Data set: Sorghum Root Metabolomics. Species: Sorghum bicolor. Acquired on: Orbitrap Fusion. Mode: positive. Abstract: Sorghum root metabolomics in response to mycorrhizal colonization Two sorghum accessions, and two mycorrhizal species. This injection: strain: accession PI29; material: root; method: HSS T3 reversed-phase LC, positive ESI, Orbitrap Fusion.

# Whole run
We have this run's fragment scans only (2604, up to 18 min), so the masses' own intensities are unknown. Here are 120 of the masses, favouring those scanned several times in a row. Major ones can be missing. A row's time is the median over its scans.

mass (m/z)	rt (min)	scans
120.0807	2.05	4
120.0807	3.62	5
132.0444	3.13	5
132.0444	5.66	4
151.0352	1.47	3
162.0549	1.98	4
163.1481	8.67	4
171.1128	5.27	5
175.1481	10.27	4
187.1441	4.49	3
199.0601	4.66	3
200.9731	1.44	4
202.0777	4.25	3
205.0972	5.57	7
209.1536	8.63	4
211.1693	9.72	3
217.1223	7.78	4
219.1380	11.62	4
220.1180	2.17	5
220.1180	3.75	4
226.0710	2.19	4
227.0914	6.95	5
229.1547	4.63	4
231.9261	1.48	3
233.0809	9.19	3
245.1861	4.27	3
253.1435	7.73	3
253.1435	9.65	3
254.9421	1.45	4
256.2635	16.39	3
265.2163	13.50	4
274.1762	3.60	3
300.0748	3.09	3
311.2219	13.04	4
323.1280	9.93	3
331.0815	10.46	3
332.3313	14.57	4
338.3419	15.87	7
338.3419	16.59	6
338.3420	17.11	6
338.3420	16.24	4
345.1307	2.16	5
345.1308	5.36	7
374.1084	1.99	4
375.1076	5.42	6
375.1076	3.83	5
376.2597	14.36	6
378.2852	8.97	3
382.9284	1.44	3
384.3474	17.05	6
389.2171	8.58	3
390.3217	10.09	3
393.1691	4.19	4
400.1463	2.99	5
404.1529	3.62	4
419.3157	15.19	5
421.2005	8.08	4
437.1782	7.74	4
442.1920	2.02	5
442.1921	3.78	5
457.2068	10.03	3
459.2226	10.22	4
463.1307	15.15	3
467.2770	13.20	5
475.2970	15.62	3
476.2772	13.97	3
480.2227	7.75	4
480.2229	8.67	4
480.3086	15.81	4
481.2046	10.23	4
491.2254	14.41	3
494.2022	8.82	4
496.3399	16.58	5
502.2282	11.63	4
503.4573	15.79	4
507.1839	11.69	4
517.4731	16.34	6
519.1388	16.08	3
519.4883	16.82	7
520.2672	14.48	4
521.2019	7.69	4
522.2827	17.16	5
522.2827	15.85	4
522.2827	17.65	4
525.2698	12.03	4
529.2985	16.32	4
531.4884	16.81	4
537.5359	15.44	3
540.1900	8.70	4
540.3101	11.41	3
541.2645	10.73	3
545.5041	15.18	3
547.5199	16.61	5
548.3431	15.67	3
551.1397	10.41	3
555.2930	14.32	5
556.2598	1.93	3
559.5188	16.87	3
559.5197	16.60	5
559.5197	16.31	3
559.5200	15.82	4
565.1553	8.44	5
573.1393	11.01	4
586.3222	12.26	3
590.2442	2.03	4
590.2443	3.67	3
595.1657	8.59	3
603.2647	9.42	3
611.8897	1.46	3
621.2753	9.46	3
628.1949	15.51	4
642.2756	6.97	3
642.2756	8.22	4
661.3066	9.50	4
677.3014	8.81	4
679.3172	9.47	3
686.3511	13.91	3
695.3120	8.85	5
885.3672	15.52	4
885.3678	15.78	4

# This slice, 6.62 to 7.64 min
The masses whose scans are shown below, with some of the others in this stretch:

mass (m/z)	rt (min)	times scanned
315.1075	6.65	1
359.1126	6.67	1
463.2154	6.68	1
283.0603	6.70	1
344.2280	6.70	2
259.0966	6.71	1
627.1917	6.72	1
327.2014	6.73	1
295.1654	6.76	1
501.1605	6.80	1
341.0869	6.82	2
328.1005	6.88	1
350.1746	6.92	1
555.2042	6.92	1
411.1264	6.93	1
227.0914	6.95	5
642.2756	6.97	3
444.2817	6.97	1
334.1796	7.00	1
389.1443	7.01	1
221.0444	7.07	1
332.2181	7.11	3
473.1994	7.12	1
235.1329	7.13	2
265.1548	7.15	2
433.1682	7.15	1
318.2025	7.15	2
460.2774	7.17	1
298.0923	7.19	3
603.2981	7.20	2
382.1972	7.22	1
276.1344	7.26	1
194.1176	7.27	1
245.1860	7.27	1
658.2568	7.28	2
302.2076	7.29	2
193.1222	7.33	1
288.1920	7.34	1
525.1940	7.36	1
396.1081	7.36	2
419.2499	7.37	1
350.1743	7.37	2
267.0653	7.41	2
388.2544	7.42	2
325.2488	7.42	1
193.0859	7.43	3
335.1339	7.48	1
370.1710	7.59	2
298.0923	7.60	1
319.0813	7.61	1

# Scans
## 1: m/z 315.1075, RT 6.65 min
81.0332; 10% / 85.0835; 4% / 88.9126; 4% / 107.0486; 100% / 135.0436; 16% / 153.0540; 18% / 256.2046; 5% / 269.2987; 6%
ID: C14H19O8+; most likely C14H18O8 as [M+H]+. No structure assigned.
Assigned peaks: 81.0332 C5H5O+; 107.0486 C7H7O+; 135.0436 C8H7O2+; 153.0540 C8H9O3+

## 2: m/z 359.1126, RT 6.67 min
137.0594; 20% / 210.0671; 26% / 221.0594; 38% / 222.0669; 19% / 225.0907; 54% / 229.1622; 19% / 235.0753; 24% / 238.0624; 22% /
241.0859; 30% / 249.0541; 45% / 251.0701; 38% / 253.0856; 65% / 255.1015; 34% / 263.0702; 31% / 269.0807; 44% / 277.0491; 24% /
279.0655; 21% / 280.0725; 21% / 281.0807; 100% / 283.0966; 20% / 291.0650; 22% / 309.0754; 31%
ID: Fragments with one fitting formula: 137.0594 C8H9O2+. Formula: undetermined. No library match.

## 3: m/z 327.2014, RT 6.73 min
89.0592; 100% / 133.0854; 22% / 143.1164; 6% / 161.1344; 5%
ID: Best structure, with high confidence: heptaethylene glycol, OCCOCCOCCOCCOCCOCCOCCO (C14H30O8, [M+H]+). Likely class: Organooxygen compounds.
Possible structures for C14H30O8 [M+H]+ (probability): heptaethylene glycol, OCCOCCOCCOCCOCCOCCOCCO (0.97); something else (0.03)
Assigned peaks: 89.0592 C4H9O2+; 133.0854 C6H13O3+

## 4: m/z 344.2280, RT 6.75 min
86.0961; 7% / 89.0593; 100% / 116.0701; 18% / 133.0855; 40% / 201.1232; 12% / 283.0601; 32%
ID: Appears at about the same time as scan 3, and together they fit one molecule, C14H30O8, as [M+H]+ there and [M+NH4]+ here. Best structure, with high confidence: heptaethylene glycol, OCCOCCOCCOCCOCCOCCOCCO (C14H30O8, [M+NH4]+). Likely class: Organooxygen compounds.
Possible structures for C14H30O8 [M+NH4]+ (probability): heptaethylene glycol, OCCOCCOCCOCCOCCOCCOCCO (0.92); something else (0.08)
Assigned peaks: 89.0593 C4H9O2+; 133.0855 C6H13O3+

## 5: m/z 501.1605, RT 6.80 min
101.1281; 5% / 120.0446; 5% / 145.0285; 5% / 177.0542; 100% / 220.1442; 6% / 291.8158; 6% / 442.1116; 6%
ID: Best ion formula, uncertain: C22H29O13+.
Possible structures for C22H28O13 [M+H]+ (probability): 4-Methylumbelliferyl beta-cellobioside, Cc1cc(=O)oc2cc(OC3OC(CO)C(OC4OC(CO)C(O)C(O)C4O)C(O)C3O)ccc12 (0.14); Cc1cc(=O)oc2cc(OC3OC(CO)C(O)C(O)C3OC3OC(CO)C(O)C(O)C3O)ccc12 (0.07); something else (0.79)
Assigned peaks: 145.0285 C9H5O2+; 177.0542 C10H9O3+

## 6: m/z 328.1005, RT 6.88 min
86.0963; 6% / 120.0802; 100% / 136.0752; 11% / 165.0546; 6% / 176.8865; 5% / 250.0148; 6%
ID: Fragments with one fitting formula: 136.0752 C8H10NO+, 120.0802 C8H10N+, 86.0963 C5H12N+. Tentative formulas, best first: C12H19NNaO8+, score 0.47; C18H18NO3S+, score 0.36. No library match.

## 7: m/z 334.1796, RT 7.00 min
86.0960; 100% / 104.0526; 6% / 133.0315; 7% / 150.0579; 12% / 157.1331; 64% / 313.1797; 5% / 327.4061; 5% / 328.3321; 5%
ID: Tentatively Ala-Leu-Met, CSCCC(NC(=O)C(CC(C)C)NC(=O)C(C)N)C(=O)O or a related isomer (C14H27N3O4S, [M+H]+).
Possible structures for C14H27N3O4S [M+H]+ (probability): Ala-Leu-Met, CSCCC(NC(=O)C(CC(C)C)NC(=O)C(C)N)C(=O)O (0.20); Ala-Ile-Met, CCC(C)C(NC(=O)C(C)N)C(=O)NC(CCSC)C(=O)O (0.12); something else (0.68)
Assigned peaks: 86.0960 C5H12N+; 104.0526 C4H10NS+; 133.0315 C5H9O2S+; 150.0579 C5H12NO2S+; 157.1331 C8H17N2O+

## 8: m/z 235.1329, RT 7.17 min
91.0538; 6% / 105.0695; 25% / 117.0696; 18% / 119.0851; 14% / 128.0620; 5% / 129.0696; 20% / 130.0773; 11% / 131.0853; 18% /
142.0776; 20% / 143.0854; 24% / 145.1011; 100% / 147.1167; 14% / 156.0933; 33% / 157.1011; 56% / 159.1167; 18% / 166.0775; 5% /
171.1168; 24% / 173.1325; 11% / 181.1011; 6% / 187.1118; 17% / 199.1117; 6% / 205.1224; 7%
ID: C14H19O3+; most likely C14H18O3 as [M+H]+. No structure assigned.
Possible structures for C14H18O3 [M+H]+ (probability): Pterosin G, Cc1cc2c(c(C)c1CCO)C(=O)C(CO)C2 (0.07); CC1=CC2CC(C)(C)C(O)C2C2=C1COC2=O (0.04); something else (0.89)
Assigned peaks: 91.0538 C7H7+; 105.0695 C8H9+; 117.0696 C9H9+; 119.0851 C9H11+; 129.0696 C10H9+; 130.0773 C10H10+•; 131.0853 C10H11+; 142.0776 C11H10+•; 143.0854 C11H11+ loss of C3H8O3; 145.1011 C11H13+ loss of C3H6O3; 147.1167 C11H15+ loss of C3H4O3; 156.0933 C12H12+•; 157.1011 C12H13+ loss of C2H6O3; 159.1167 C12H15+ loss of C2H4O3; 171.1168 C13H15+ loss of CH2O2 + H2O; 173.1325 C13H17+ loss of CH2O3; 181.1011 C14H13+ loss of 3 H2O; 187.1118 C13H15O+ loss of CH4O2; 199.1117 C14H15O+ loss of 2 H2O; 205.1224 C13H17O2+ loss of CH2O

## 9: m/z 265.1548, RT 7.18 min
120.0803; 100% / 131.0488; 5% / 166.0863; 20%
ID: C14H21N2O3+; most likely C14H20N2O3 as [M+H]+. No structure assigned. Likely class: Carboxylic acids and derivatives.
Possible structures for C14H20N2O3 [M+H]+ (probability): Valylphenylalanine, CC(C)C(N)C(=O)NC(Cc1ccccc1)C(=O)O (0.14); 2-(5-aminopentanoylamino)-3-phenylpropanoic acid, NCCCCC(=O)NC(Cc1ccccc1)C(=O)O (0.04); something else (0.82)
Assigned peaks: 120.0803 C8H10N+; 131.0488 C9H7O+; 166.0863 C9H12NO2+ loss of C5H9NO

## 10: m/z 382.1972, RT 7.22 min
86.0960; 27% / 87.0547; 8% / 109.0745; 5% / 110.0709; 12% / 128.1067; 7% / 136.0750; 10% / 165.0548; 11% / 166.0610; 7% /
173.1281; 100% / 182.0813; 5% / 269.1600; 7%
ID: C18H28N3O6+; most likely C18H27N3O6 as [M+H]+. No structure assigned.
Possible structures for C18H27N3O6 [M+H]+ (probability): Ser-Leu-Tyr, CC(C)CC(NC(=O)C(N)CO)C(=O)NC(Cc1ccc(O)cc1)C(=O)O (0.06); Ser-Ile-Tyr, CCC(C)C(NC(=O)C(N)CO)C(=O)NC(Cc1ccc(O)cc1)C(=O)O (0.04); something else (0.90)
Assigned peaks: 86.0960 C5H12N+; 87.0547 C3H7N2O+; 110.0709 C5H8N3+; 128.1067 C7H14NO+; 136.0750 C8H10NO+; 165.0548 C9H9O3+; 166.0610 C7H8N3O2+; 173.1281 C8H17N2O2+; 182.0813 C9H12NO3+

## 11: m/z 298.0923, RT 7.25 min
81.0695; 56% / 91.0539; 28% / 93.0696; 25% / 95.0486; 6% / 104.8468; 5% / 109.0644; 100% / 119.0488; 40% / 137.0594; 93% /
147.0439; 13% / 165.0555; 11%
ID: Ion formula C13H16NO7+; adduct and structure open. Likely class: Carboxylic acids and derivatives.
Assigned peaks: 81.0695 C6H9+; 91.0539 C7H7+; 93.0696 C7H9+; 95.0486 C6H7O+; 109.0644 C7H9O+; 119.0488 C8H7O+; 137.0594 C8H9O2+; 147.0439 C9H7O2+

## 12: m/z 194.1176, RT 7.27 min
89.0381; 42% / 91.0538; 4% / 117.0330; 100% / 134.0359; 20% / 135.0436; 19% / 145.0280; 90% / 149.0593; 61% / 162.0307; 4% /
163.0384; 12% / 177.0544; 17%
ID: Ion formula C11H16NO2+; adduct and structure open.
Assigned peaks: 89.0381 C7H5+; 91.0538 C7H7+; 117.0330 C8H5O+; 134.0359 C8H6O2+•; 135.0436 C8H7O2+ loss of C3H9N; 149.0593 C9H9O2+ loss of C2H7N

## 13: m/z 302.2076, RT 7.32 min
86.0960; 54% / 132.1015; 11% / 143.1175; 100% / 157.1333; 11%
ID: C14H28N3O4+; most likely C14H27N3O4 as [M+H]+. No structure assigned.
Possible structures for C14H27N3O4 [M+H]+ (probability): Ala-Val-Leu, CC(C)CC(NC(=O)C(NC(=O)C(C)N)C(C)C)C(=O)O (0.09); Ala-Val-Ile, CCC(C)C(NC(=O)C(NC(=O)C(C)N)C(C)C)C(=O)O (0.06); something else (0.85)
Assigned peaks: 86.0960 C5H12N+; 132.1015 C6H14NO2+; 143.1175 C7H15N2O+; 157.1333 C8H17N2O+

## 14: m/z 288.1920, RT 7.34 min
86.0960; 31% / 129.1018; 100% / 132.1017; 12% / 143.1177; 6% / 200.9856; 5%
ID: C13H26N3O4+; most likely C13H25N3O4 as [M+H]+. No structure assigned. Likely class: Carboxylic acids and derivatives.
Possible structures for C13H25N3O4 [M+H]+ (probability): Gly-Val-Ile, CCC(C)C(NC(=O)C(NC(=O)CN)C(C)C)C(=O)O (0.26); Gly-Val-Leu, CC(C)CC(NC(=O)C(NC(=O)CN)C(C)C)C(=O)O (0.06); something else (0.68)
Assigned peaks: 86.0960 C5H12N+; 129.1018 C6H13N2O+; 132.1017 C6H14NO2+; 143.1177 C7H15N2O+

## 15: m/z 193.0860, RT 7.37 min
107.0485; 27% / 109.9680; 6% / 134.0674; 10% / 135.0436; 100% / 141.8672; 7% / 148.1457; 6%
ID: C11H13O3+; most likely C11H12O3 as [M+H]+. No structure assigned.
Possible structures for C11H12O3 [M+H]+ (probability): Piperonyl acetone, CC(=O)CCc1ccc2c(c1)OCO2 (0.35); Helional, CC(C=O)Cc1ccc2c(c1)OCO2 (0.06); something else (0.59)
Assigned peaks: 107.0485 C7H7O+ loss of C4H6O2; 135.0436 C8H7O2+ loss of C3H6O

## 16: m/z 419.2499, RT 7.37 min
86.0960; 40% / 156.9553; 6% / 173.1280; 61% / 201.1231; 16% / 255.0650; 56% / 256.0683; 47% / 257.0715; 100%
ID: Fragments with one fitting formula: 173.1280 C8H17N2O2+, 86.0960 C5H12N+. Formula: undetermined. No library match.

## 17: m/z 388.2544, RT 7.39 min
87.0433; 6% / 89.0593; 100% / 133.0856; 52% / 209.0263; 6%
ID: Best structure, with high confidence: Octaethylene glycol, OCCOCCOCCOCCOCCOCCOCCOCCO (C16H34O9, [M+NH4]+). Likely class: Organooxygen compounds.
Possible structures for C16H34O9 [M+NH4]+ (probability): Octaethylene glycol, OCCOCCOCCOCCOCCOCCOCCOCCO (0.91); something else (0.09)
Assigned peaks: 87.0433 C4H7O2+; 89.0593 C4H9O2+; 133.0856 C6H13O3+

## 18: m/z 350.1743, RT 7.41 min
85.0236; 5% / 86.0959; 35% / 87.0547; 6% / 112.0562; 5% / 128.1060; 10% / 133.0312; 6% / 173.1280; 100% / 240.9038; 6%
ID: C14H28N3O5S+; most likely C14H27N3O5S as [M+H]+. No structure assigned. Likely class: Carboxylic acids and derivatives.
Possible structures for C14H27N3O5S [M+H]+ (probability): Ser-Ile-Met, CCC(C)C(NC(=O)C(N)CO)C(=O)NC(CCSC)C(=O)O (0.11); Ser-Leu-Met, CSCCC(NC(=O)C(CC(C)C)NC(=O)C(N)CO)C(=O)O (0.06); something else (0.83)
Assigned peaks: 86.0959 C5H12N+; 87.0547 C3H7N2O+; 128.1060 C7H14NO+; 133.0312 C5H9O2S+; 173.1280 C8H17N2O2+

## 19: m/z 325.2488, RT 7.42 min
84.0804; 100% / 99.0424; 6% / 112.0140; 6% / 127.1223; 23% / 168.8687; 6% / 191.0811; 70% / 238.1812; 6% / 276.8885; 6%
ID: Fragments with one fitting formula: 127.1223 C7H15N2+, 84.0804 C5H10N+. Formula: undetermined. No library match.

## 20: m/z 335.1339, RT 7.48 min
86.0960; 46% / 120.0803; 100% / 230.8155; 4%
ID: Fragments with one fitting formula: 120.0803 C8H10N+, 86.0960 C5H12N+. Formula: undetermined. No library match.

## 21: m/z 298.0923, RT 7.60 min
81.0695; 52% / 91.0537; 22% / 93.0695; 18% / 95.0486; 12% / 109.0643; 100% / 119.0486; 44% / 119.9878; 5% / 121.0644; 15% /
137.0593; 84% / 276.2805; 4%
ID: Ion formula C13H16NO7+; adduct and structure open. Likely class: Carboxylic acids and derivatives.
Assigned peaks: 81.0695 C6H9+; 91.0537 C7H7+; 93.0695 C7H9+; 95.0486 C6H7O+; 109.0643 C7H9O+; 119.0486 C8H7O+; 121.0644 C8H9O+; 137.0593 C8H9O2+

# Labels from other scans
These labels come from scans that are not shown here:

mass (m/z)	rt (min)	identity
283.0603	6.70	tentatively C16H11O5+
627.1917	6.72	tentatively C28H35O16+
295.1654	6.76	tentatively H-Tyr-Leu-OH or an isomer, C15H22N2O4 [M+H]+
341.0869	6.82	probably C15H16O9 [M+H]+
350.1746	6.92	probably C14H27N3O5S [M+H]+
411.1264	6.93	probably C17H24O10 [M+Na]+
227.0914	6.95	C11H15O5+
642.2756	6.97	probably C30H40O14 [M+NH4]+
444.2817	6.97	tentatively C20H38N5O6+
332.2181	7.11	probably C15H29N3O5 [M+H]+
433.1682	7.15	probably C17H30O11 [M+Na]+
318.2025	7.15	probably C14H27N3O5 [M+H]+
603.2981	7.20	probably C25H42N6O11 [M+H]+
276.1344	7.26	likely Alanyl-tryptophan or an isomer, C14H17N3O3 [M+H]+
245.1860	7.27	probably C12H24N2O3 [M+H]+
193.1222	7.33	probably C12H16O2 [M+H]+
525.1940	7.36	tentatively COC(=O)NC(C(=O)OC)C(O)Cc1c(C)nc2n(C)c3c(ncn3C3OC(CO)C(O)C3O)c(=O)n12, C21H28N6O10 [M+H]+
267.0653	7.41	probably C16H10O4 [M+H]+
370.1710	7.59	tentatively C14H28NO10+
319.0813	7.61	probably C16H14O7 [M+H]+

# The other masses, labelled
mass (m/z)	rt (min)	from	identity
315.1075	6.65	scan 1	probably C14H18O8 [M+H]+
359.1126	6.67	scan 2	unknown
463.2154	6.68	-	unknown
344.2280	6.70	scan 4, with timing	probably [M+NH4]+ of the molecule that gives 327.2014 (heptaethylene glycol), usually a lab contaminant
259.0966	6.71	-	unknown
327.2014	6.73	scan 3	heptaethylene glycol, C14H30O8 [M+H]+, usually a lab contaminant
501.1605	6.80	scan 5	tentatively C22H29O13+
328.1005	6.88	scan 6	unknown
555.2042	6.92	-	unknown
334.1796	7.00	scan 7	tentatively Ala-Leu-Met or an isomer, C14H27N3O4S [M+H]+
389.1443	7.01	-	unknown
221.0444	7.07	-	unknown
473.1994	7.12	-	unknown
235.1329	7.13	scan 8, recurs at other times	probably C14H18O3 [M+H]+ (perhaps background, or a peak's tail)
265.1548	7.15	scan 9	probably C14H20N2O3 [M+H]+
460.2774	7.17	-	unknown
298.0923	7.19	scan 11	C13H16NO7+
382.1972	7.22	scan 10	probably C18H27N3O6 [M+H]+
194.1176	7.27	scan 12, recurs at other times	C11H16NO2+ (perhaps background, or a peak's tail)
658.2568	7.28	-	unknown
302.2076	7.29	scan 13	probably C14H27N3O4 [M+H]+
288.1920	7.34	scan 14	probably C13H25N3O4 [M+H]+
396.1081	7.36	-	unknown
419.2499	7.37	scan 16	unknown
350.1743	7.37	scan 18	probably C14H27N3O5S [M+H]+
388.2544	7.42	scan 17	Octaethylene glycol, C16H34O9 [M+NH4]+, usually a lab contaminant
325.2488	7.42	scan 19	unknown
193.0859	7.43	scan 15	probably C11H12O3 [M+H]+
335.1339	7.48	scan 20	unknown
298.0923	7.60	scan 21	C13H16NO7+

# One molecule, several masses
- At 6.73 min, 2 masses probably come from one molecule, heptaethylene glycol (C14H30O8), usually a lab contaminant: 327.2014 [M+H]+ and 344.2280 [M+NH4]+.